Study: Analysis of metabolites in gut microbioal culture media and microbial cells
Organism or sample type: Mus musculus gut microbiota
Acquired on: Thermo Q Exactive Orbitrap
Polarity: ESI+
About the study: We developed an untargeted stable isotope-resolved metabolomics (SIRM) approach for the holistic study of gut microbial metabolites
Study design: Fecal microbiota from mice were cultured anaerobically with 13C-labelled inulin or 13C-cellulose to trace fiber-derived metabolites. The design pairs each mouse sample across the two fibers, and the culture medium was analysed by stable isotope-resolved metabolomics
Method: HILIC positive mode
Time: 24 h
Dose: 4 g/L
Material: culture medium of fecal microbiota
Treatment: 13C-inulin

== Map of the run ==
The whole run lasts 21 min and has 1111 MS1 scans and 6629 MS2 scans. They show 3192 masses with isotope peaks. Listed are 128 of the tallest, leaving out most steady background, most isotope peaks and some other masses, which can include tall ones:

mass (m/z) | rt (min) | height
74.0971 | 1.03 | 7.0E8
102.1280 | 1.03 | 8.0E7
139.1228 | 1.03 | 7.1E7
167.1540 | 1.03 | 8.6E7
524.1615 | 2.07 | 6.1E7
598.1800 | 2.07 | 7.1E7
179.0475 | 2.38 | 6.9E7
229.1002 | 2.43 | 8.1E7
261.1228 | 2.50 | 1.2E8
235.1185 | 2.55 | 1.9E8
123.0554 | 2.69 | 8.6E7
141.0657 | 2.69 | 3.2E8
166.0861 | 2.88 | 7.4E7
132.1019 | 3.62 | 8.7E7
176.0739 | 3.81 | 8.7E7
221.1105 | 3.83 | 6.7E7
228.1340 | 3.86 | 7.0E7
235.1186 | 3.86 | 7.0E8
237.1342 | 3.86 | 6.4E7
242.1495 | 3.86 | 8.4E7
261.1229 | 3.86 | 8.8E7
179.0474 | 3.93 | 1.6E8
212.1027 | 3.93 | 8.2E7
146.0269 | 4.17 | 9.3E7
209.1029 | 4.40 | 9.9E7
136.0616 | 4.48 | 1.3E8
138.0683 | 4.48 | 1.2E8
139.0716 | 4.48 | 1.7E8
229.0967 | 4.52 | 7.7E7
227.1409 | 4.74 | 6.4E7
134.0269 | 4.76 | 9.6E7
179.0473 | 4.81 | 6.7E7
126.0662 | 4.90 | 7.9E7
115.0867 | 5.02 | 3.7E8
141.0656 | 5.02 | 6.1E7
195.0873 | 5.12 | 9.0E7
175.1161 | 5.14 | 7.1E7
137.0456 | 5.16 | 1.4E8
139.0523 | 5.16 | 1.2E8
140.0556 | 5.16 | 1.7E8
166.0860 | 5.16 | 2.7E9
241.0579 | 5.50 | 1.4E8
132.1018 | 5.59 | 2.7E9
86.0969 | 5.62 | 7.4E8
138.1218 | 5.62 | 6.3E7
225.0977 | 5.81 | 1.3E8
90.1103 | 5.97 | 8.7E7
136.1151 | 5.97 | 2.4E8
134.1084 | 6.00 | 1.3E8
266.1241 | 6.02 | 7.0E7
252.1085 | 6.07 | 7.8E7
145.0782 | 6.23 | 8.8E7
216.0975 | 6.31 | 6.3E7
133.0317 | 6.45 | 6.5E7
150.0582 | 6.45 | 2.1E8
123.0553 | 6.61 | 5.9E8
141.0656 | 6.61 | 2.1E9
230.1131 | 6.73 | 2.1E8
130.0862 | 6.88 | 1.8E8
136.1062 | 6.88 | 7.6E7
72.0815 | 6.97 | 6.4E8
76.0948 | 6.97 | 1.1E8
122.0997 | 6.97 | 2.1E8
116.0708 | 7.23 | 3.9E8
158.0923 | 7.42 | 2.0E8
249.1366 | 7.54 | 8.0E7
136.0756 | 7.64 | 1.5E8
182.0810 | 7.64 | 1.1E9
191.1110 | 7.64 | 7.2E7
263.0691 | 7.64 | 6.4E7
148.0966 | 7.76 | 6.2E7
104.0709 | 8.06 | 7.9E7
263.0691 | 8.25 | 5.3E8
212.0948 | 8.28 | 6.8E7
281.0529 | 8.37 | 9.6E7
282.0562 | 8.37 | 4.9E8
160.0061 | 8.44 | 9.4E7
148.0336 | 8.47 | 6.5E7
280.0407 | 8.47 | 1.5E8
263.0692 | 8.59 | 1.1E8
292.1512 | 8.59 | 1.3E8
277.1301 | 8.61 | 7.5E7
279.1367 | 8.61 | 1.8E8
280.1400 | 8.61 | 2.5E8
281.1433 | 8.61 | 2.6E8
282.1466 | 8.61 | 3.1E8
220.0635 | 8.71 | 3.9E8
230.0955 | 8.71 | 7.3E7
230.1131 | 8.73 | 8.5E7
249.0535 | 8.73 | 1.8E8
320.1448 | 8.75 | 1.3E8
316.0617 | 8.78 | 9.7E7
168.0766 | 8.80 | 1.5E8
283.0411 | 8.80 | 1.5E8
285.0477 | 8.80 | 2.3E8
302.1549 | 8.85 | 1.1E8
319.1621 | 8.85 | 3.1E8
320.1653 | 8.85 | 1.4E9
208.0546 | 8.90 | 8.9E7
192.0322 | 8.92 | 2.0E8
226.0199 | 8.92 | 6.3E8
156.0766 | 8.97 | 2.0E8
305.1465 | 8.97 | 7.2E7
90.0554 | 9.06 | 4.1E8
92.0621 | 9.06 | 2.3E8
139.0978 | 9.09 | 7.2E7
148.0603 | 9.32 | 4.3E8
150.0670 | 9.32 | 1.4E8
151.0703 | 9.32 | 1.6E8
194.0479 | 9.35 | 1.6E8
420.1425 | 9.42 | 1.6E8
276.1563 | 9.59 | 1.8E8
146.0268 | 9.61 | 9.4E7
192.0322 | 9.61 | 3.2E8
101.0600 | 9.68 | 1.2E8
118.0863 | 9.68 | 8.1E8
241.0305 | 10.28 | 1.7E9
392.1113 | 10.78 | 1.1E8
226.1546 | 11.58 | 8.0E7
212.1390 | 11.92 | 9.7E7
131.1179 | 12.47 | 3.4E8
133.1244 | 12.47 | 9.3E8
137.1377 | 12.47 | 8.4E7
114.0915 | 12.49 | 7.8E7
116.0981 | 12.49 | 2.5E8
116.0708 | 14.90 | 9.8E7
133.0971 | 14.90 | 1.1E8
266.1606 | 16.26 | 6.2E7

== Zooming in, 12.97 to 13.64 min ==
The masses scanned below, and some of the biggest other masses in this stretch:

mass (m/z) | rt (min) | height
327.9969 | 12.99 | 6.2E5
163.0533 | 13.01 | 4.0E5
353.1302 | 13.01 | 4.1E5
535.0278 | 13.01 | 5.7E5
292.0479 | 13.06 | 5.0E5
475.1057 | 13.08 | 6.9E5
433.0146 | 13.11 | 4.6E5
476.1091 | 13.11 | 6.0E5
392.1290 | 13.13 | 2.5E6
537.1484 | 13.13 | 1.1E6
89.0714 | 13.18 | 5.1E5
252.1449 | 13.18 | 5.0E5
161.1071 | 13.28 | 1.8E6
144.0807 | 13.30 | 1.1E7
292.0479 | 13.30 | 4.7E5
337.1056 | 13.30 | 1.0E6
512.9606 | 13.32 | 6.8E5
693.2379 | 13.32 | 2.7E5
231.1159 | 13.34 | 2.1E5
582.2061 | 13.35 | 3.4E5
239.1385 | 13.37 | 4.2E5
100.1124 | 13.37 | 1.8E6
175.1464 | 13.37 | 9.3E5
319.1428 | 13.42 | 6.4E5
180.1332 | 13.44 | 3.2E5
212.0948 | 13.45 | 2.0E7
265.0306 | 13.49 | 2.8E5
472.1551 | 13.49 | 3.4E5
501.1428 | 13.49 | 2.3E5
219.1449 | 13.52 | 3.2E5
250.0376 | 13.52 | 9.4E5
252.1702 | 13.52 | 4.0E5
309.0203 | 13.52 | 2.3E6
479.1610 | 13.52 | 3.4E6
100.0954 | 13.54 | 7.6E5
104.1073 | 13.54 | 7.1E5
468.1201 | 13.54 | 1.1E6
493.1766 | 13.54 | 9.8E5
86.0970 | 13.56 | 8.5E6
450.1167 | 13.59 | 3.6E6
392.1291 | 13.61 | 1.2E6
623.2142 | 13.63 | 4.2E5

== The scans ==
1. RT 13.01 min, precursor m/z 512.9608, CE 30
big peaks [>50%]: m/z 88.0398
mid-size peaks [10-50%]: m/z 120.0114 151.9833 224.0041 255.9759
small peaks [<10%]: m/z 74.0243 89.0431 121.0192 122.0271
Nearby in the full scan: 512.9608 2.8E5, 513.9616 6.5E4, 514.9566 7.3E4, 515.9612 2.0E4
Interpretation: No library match. Formula: undetermined. Low-mass fragments fit 88.0398 C3H6NO2+, 74.0243 C2H4NO2+.

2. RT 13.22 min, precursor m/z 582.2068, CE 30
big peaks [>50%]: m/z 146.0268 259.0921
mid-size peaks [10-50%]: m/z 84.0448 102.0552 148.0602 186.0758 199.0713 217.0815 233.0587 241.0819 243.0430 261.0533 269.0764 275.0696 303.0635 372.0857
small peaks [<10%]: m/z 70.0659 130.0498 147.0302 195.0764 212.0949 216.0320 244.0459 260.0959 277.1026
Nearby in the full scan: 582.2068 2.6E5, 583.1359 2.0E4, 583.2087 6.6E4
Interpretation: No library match. Formula: undetermined. Low-mass fragments fit 102.0552 C4H8NO2+, 84.0448 C4H6NO+.

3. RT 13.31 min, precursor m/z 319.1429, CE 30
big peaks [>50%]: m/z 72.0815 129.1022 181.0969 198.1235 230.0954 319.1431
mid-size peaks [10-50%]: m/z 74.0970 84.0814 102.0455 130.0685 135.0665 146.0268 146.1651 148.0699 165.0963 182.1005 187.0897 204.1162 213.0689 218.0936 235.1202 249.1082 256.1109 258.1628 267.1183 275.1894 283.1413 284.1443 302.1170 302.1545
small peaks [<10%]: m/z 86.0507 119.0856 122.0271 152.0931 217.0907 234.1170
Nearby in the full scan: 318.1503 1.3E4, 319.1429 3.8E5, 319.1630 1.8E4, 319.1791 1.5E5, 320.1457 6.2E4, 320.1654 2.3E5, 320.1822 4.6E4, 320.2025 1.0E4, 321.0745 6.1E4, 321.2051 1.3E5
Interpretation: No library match. Candidate ion formulas, none certain: C12H23N4O4S+, score 0.80. Top candidate: [M+H]+ of C12H22N4O4S. Under C12H23N4O4S+: peaks explained: 302.1170 C12H20N3O4S+, 283.1413 C12H19N4O4+, 256.1109 C11H18N3O2S+, 234.1170 C10H20NO3S+, 230.0954 C9H16N3O2S+, 213.0689 C9H13N2O2S+, 204.1162 C8H18N3OS+, 198.1235 C9H16N3O2+, 187.0897 C8H15N2OS+, 181.0969 C9H13N2O2+, 146.1651 C7H20N3+, 146.0268 C5H8NO2S+, 135.0665 C6H7N4+, 130.0685 C6H12NS+, 129.1022 C6H13N2O+, 122.0271 C3H8NO2S+, 119.0856 C9H11+, 84.0814 C5H10N+, 74.0970 C4H12N+, 72.0815 C4H10N+. Neutral losses: NH3 to 302.1170.

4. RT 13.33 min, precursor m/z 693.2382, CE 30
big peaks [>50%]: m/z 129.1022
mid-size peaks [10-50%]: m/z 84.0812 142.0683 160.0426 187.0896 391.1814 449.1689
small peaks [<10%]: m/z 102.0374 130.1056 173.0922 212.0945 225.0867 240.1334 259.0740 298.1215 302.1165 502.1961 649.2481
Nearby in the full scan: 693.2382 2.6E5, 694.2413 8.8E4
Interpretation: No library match. Candidate ion formulas, none certain: C41H36F3N2O3S+, score 0.24. Low-mass fragments fit 129.1022 C6H13N2O+, 84.0812 C5H10N+. Possible markers: 84.0812 (lysine or pipecolate immonium).

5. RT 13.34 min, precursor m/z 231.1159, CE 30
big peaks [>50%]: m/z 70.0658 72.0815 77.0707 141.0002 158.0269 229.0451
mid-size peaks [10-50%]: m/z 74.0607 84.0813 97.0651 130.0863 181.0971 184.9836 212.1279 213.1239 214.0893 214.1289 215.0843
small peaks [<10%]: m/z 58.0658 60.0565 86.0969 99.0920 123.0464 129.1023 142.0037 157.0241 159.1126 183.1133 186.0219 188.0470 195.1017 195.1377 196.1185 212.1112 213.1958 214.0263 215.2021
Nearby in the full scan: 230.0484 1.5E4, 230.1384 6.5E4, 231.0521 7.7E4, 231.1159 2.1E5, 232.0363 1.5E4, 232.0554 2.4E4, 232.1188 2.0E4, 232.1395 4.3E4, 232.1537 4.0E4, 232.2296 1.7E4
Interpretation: Best ion formula, uncertain: C10H19N2O2S+. Estimated probability 0.69.
Peak formulas, by exact mass: 215.0843: C9H15N2O2S+; 214.0893: C10H16NO2S+; 183.1133: C9H15N2O2+; 181.0971: C9H13N2O2+; 159.1126: C7H15N2O2+; 158.0269: C6H8NO2S+; 130.0863: C6H12NO2+; 129.1023: C6H13N2O+; 99.0920: C5H11N2+; 97.0651: C6H9O+; 86.0969: C5H12N+; 84.0813: C5H10N+; 77.0707: C2H9N2O+; 74.0607: C3H8NO+; 72.0815: C4H10N+; 70.0658: C4H8N+; 58.0658: C3H8N+

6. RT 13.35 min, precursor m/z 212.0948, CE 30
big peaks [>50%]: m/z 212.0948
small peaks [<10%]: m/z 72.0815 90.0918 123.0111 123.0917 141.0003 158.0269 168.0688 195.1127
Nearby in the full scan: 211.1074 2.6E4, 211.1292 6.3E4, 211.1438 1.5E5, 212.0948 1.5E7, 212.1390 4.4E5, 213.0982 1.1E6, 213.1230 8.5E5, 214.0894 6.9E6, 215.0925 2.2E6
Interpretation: Best ion formula, uncertain: C7H18NO4S+. Estimated probability 0.78.
Ranked candidates for C7H17NO4S [M+H]+: C[N+](C)(CCO)CCCS(=O)(=O)[O-] (0.39); CCN(CCO)CCCS(=O)(=O)O (in silico) (0.03); none of these (0.58)
Peak formulas, by exact mass: 212.0948: precursor; 168.0688: C5H14NO3S+; 123.0111: C3H7O3S+; 90.0918: C4H12NO+; 72.0815: C4H10N+

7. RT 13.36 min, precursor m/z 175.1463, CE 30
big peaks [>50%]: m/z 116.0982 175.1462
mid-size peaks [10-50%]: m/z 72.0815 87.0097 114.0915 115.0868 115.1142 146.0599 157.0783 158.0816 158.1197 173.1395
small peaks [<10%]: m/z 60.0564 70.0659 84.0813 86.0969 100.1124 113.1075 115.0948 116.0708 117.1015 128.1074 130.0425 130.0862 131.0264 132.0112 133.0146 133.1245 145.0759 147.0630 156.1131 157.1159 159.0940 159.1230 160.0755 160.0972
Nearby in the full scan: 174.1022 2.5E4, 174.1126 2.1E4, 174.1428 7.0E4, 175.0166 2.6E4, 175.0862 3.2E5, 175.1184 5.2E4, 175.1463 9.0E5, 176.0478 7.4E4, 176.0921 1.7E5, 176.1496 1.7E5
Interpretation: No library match. Formula: undetermined. Neutral losses: NH3 to 158.1197. Low-mass fragments fit 128.1074 C7H14NO+, 100.1124 C6H14N+, 86.0969 C5H12N+, 84.0813 C5H10N+, 72.0815 C4H10N+.

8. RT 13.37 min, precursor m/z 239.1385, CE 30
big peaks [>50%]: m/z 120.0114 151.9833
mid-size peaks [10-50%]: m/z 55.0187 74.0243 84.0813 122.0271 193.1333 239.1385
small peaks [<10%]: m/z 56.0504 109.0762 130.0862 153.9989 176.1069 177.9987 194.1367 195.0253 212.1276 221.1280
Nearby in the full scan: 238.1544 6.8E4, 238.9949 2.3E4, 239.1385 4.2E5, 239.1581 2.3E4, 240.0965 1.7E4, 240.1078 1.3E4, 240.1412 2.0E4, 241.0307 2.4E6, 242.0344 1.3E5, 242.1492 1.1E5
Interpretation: Ion formula C12H19N2O3+; adduct and structure open. A better scan would help confirm this. Some main peaks are unassigned, so the spectrum may be mixed.

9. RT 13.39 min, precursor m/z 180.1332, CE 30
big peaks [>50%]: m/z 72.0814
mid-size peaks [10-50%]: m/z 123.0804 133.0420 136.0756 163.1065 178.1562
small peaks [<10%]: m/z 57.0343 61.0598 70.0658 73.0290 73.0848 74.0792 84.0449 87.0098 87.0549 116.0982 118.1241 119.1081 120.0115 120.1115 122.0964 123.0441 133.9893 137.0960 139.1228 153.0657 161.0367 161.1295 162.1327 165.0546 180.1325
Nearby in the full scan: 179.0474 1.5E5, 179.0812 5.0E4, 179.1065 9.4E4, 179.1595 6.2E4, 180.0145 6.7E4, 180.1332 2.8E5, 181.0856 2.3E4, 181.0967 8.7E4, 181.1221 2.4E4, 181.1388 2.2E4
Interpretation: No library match. Formula: undetermined. Neutral losses: NH3 to 163.1065. Low-mass fragments fit 72.0814 C4H10N+.

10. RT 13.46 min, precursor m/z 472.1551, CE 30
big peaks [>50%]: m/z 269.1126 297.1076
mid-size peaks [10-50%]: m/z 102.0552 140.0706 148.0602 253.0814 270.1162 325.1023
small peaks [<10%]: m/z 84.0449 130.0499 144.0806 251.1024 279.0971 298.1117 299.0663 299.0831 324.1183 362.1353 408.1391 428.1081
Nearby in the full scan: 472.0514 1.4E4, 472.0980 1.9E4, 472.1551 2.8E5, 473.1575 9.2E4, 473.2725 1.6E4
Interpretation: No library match. Candidate ion formulas, none certain: C20H30N3O6S2+, score 0.11. Low-mass fragments fit 144.0806 C10H10N+, 140.0706 C7H10NO2+, 130.0499 C5H8NO3+, 102.0552 C4H8NO2+, 84.0449 C4H6NO+.

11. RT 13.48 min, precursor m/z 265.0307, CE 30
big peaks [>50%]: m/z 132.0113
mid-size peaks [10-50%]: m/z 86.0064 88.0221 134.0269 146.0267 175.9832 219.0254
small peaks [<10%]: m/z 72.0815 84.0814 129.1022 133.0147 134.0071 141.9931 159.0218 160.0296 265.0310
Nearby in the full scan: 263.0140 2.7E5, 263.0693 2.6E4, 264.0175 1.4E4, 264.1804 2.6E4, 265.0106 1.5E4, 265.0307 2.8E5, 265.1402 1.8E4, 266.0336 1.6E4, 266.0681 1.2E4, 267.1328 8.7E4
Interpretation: Likely formula C8H12N2O4S2 ([M+H]+, ion C8H13N2O4S2+). Estimated probability 0.92.
Ranked candidates for C8H12N2O4S2 [M+H]+: O=C(O)C1CSC(C2NC(C(=O)O)CS2)N1 (in silico) (0.10); none of these (0.90)
Peak formulas, by exact mass: 265.0310: precursor; 219.0254: C7H11N2O2S2+; 175.9832: C5H6NO2S2+; 159.0218: C5H7N2O2S+; 146.0267: C5H8NO2S+; 134.0269: C4H8NO2S+; 132.0113: C4H6NO2S+; 129.1022: C6H13N2O+; 88.0221: C3H6NS+; 86.0064: C3H4NS+; 84.0814: C5H10N+; 72.0815: C4H10N+

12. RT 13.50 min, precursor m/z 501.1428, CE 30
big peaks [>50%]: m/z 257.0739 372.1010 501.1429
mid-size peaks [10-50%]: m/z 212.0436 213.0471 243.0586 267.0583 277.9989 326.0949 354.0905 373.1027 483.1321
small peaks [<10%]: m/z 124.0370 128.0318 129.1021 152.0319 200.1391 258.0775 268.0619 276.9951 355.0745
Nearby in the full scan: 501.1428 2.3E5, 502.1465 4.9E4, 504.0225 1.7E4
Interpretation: Likely formula C17H26N4O12 ([M+Na]+, ion C17H26N4NaO12+). Another ion of the same compound would help confirm this. Estimated probability 0.83.
Peak formulas, by exact mass: 501.1429: precursor; 483.1321: C17H24N4NaO11+; 372.1010: C12H19N3NaO9+; 354.0905: C12H17N3NaO8+; 326.0949: C11H17N3NaO7+; 243.0586: C7H12N2NaO6+; 212.0436: C9H7N3NaO2+; 129.1021: C6H13N2O+

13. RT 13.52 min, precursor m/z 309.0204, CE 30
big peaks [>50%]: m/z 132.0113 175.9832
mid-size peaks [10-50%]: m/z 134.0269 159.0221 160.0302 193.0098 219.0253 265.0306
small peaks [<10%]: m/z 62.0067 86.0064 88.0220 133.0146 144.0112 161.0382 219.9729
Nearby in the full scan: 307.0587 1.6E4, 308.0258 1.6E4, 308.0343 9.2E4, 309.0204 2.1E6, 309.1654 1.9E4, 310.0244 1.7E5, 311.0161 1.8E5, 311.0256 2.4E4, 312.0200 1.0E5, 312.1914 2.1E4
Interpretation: Likely formula C9H12N2O6S2 ([M+H]+, ion C9H13N2O6S2+). Estimated probability 0.86.
Peak formulas, by exact mass: 265.0306: C8H13N2O4S2+; 219.0253: C7H11N2O2S2+; 193.0098: C5H9N2O2S2+; 175.9832: C5H6NO2S2+; 161.0382: C5H9N2O2S+; 159.0221: C5H7N2O2S+; 134.0269: C4H8NO2S+; 132.0113: C4H6NO2S+; 88.0220: C3H6NS+; 86.0064: C3H4NS+; 62.0067: CH4NS+

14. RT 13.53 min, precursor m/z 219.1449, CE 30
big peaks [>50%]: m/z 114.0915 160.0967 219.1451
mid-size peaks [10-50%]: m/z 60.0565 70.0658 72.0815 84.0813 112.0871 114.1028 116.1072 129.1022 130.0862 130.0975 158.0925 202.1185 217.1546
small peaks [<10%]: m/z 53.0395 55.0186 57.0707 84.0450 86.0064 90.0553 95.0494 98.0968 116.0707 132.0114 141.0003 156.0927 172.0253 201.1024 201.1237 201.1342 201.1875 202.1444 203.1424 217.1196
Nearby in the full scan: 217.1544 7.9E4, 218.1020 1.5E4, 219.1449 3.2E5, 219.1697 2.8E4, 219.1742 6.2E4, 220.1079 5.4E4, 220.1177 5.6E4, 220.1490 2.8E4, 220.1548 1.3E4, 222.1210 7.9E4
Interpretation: Likely formula C8H18N4O3 ([M+H]+, ion C8H19N4O3+). Estimated probability 0.90.
Ranked candidates for C8H18N4O3 [M+H]+: NC(N)=NCCCC(NCCO)C(=O)O (0.31); CC(O)NC(CCCN=C(N)N)C(=O)O (in silico) (0.03); none of these (0.66)
Peak formulas, by exact mass: 219.1451: precursor; 202.1185: C8H16N3O3+; 201.1342: C8H17N4O2+; 160.0967: C7H14NO3+; 158.0925: C6H12N3O2+; 130.0975: C5H12N3O+; 130.0862: C6H12NO2+; 129.1022: C6H13N2O+; 116.1072: C6H14NO+; 116.0707: C5H10NO2+; 114.1028: C5H12N3+; 114.0915: C6H12NO+; 112.0871: C5H10N3+; 95.0494: C6H7O+; 90.0553: C3H8NO2+; 84.0813: C5H10N+; 84.0450: C4H6NO+; 72.0815: C4H10N+; 70.0658: C4H8N+; 57.0707: C4H9+; 55.0186: C3H3O+; 53.0395: C4H5+

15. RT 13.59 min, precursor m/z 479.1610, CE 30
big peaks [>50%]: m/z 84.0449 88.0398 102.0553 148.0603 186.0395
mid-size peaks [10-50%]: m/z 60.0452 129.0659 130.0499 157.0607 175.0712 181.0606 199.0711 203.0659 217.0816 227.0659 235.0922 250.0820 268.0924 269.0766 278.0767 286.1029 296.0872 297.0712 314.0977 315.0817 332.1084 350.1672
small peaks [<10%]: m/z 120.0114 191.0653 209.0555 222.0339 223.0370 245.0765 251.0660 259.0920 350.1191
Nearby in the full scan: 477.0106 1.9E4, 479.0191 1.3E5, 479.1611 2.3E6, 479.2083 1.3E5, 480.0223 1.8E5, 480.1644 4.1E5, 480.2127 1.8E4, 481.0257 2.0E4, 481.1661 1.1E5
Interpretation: Appears at about the same time as scan 12, and together they fit one molecule, C17H26N4O12, as [M+Na]+ there and [M+H]+ here. That would make the ion C17H27N4O12+.
Ranked candidates for C17H26N4O12 [M+H]+: NC(CCC(=O)O)C(=O)NC(CC(=O)O)C(=O)NC(CO)C(=O)NC(CCC(=O)O)C(=O)O (in silico) (0.10); none of these (0.90)
Peak formulas, by exact mass: 350.1191: C12H20N3O9+; 332.1084: C12H18N3O8+; 315.0817: C12H15N2O8+; 314.0977: C12H16N3O7+; 297.0712: C12H13N2O7+; 296.0872: C12H14N3O6+; 286.1029: C11H16N3O6+; 269.0766: C11H13N2O6+; 268.0924: C11H14N3O5+; 259.0920: C10H15N2O6+; 251.0660: C11H11N2O5+; 250.0820: C11H12N3O4+; 245.0765: C9H13N2O6+; 235.0922: C8H15N2O6+; 227.0659: C9H11N2O5+; 217.0816: C8H13N2O5+; 209.0555: C9H9N2O4+; 203.0659: C7H11N2O5+; 199.0711: C8H11N2O4+; 186.0395: C7H8NO5+; 181.0606: C8H9N2O3+; 175.0712: C6H11N2O4+; 157.0607: C6H9N2O3+; 148.0603: C5H10NO4+; 130.0499: C5H8NO3+; 129.0659: C5H9N2O2+; 102.0553: C4H8NO2+; 88.0398: C3H6NO2+; 84.0449: C4H6NO+; 60.0452: C2H6NO+

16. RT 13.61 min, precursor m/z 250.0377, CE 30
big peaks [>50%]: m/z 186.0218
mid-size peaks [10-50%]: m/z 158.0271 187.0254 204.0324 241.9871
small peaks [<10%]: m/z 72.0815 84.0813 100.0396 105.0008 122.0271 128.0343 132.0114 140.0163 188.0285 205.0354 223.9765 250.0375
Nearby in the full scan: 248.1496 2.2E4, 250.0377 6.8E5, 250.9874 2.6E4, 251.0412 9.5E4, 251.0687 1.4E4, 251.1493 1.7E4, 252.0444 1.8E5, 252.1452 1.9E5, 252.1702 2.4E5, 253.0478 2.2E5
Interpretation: Likely formula C8H11NO6S ([M+H]+, ion C8H12NO6S+). Estimated probability 0.83.
Ranked candidates for C8H11NO6S [M+H]+: 2-(2-carboxyethyl)-1,3-thiazolidine-2,4-dicarboxylic acid, O=C(O)CCC1(C(=O)O)NC(C(=O)O)CS1 (0.37); none of these (0.63)
Peak formulas, by exact mass: 250.0375: precursor; 204.0324: C7H10NO4S+; 186.0218: C7H8NO3S+; 158.0271: C6H8NO2S+; 140.0163: C6H6NOS+; 128.0343: C5H6NO3+; 84.0813: C5H10N+; 72.0815: C4H10N+

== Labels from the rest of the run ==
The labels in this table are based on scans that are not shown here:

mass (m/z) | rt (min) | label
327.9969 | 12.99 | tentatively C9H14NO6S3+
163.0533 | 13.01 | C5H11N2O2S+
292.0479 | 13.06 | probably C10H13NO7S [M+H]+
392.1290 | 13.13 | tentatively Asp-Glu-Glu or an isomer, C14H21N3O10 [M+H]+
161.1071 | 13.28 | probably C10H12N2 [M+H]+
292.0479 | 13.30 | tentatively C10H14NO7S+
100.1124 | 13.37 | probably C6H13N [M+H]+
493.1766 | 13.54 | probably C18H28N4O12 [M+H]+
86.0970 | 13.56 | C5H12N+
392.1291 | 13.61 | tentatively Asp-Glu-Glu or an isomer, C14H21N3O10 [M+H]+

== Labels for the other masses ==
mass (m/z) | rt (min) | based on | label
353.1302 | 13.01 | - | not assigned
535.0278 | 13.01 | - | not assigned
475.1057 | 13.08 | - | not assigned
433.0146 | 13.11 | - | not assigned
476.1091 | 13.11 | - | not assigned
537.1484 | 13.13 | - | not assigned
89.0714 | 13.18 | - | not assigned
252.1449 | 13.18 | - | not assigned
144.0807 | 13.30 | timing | probably [M+H-NH3]+ of the molecule that gives 161.1071 (C10H12N2)
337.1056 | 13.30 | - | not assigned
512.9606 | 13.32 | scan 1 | not assigned
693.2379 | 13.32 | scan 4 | not assigned
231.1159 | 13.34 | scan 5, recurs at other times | tentatively C10H19N2O2S+ (perhaps background, or a peak's tail)
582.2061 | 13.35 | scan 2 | not assigned
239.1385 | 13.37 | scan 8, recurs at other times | probably C12H19N2O3+ (the spectrum may be mixed) (perhaps background, or a peak's tail)
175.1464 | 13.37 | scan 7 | not assigned
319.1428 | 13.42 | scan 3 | not assigned
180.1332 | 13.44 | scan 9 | not assigned
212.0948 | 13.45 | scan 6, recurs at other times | tentatively C7H18NO4S+ (perhaps background, or a peak's tail)
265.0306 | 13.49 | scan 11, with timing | C8H13N2O4S2+, probably an in-source fragment of the molecule that gives 309.0203 (C9H12N2O6S2)
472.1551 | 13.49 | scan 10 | not assigned
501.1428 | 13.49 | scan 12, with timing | probably [M+Na]+ of the molecule that gives 479.1610 (C17H26N4O12)
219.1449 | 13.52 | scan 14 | probably C8H18N4O3 [M+H]+
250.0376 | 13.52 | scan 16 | probably C8H11NO6S [M+H]+
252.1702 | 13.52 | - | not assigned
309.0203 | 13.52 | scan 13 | probably C9H12N2O6S2 [M+H]+
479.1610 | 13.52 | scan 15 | probably C17H26N4O12 [M+H]+
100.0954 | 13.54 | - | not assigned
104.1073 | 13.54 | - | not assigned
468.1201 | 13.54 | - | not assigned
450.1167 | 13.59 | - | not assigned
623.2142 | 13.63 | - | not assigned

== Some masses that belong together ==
- At 13.28 min, 2 masses probably come from one molecule, C10H12N2: 161.1071 [M+H]+ and 144.0807 [M+H-NH3]+.
- At 13.52 min, 2 masses probably come from one molecule, C17H26N4O12: 479.1610 [M+H]+ and 501.1428 [M+Na]+.
- At 13.52 min, 2 masses probably come from one molecule, C9H12N2O6S2: 309.0203 [M+H]+ and 265.0306 fragment.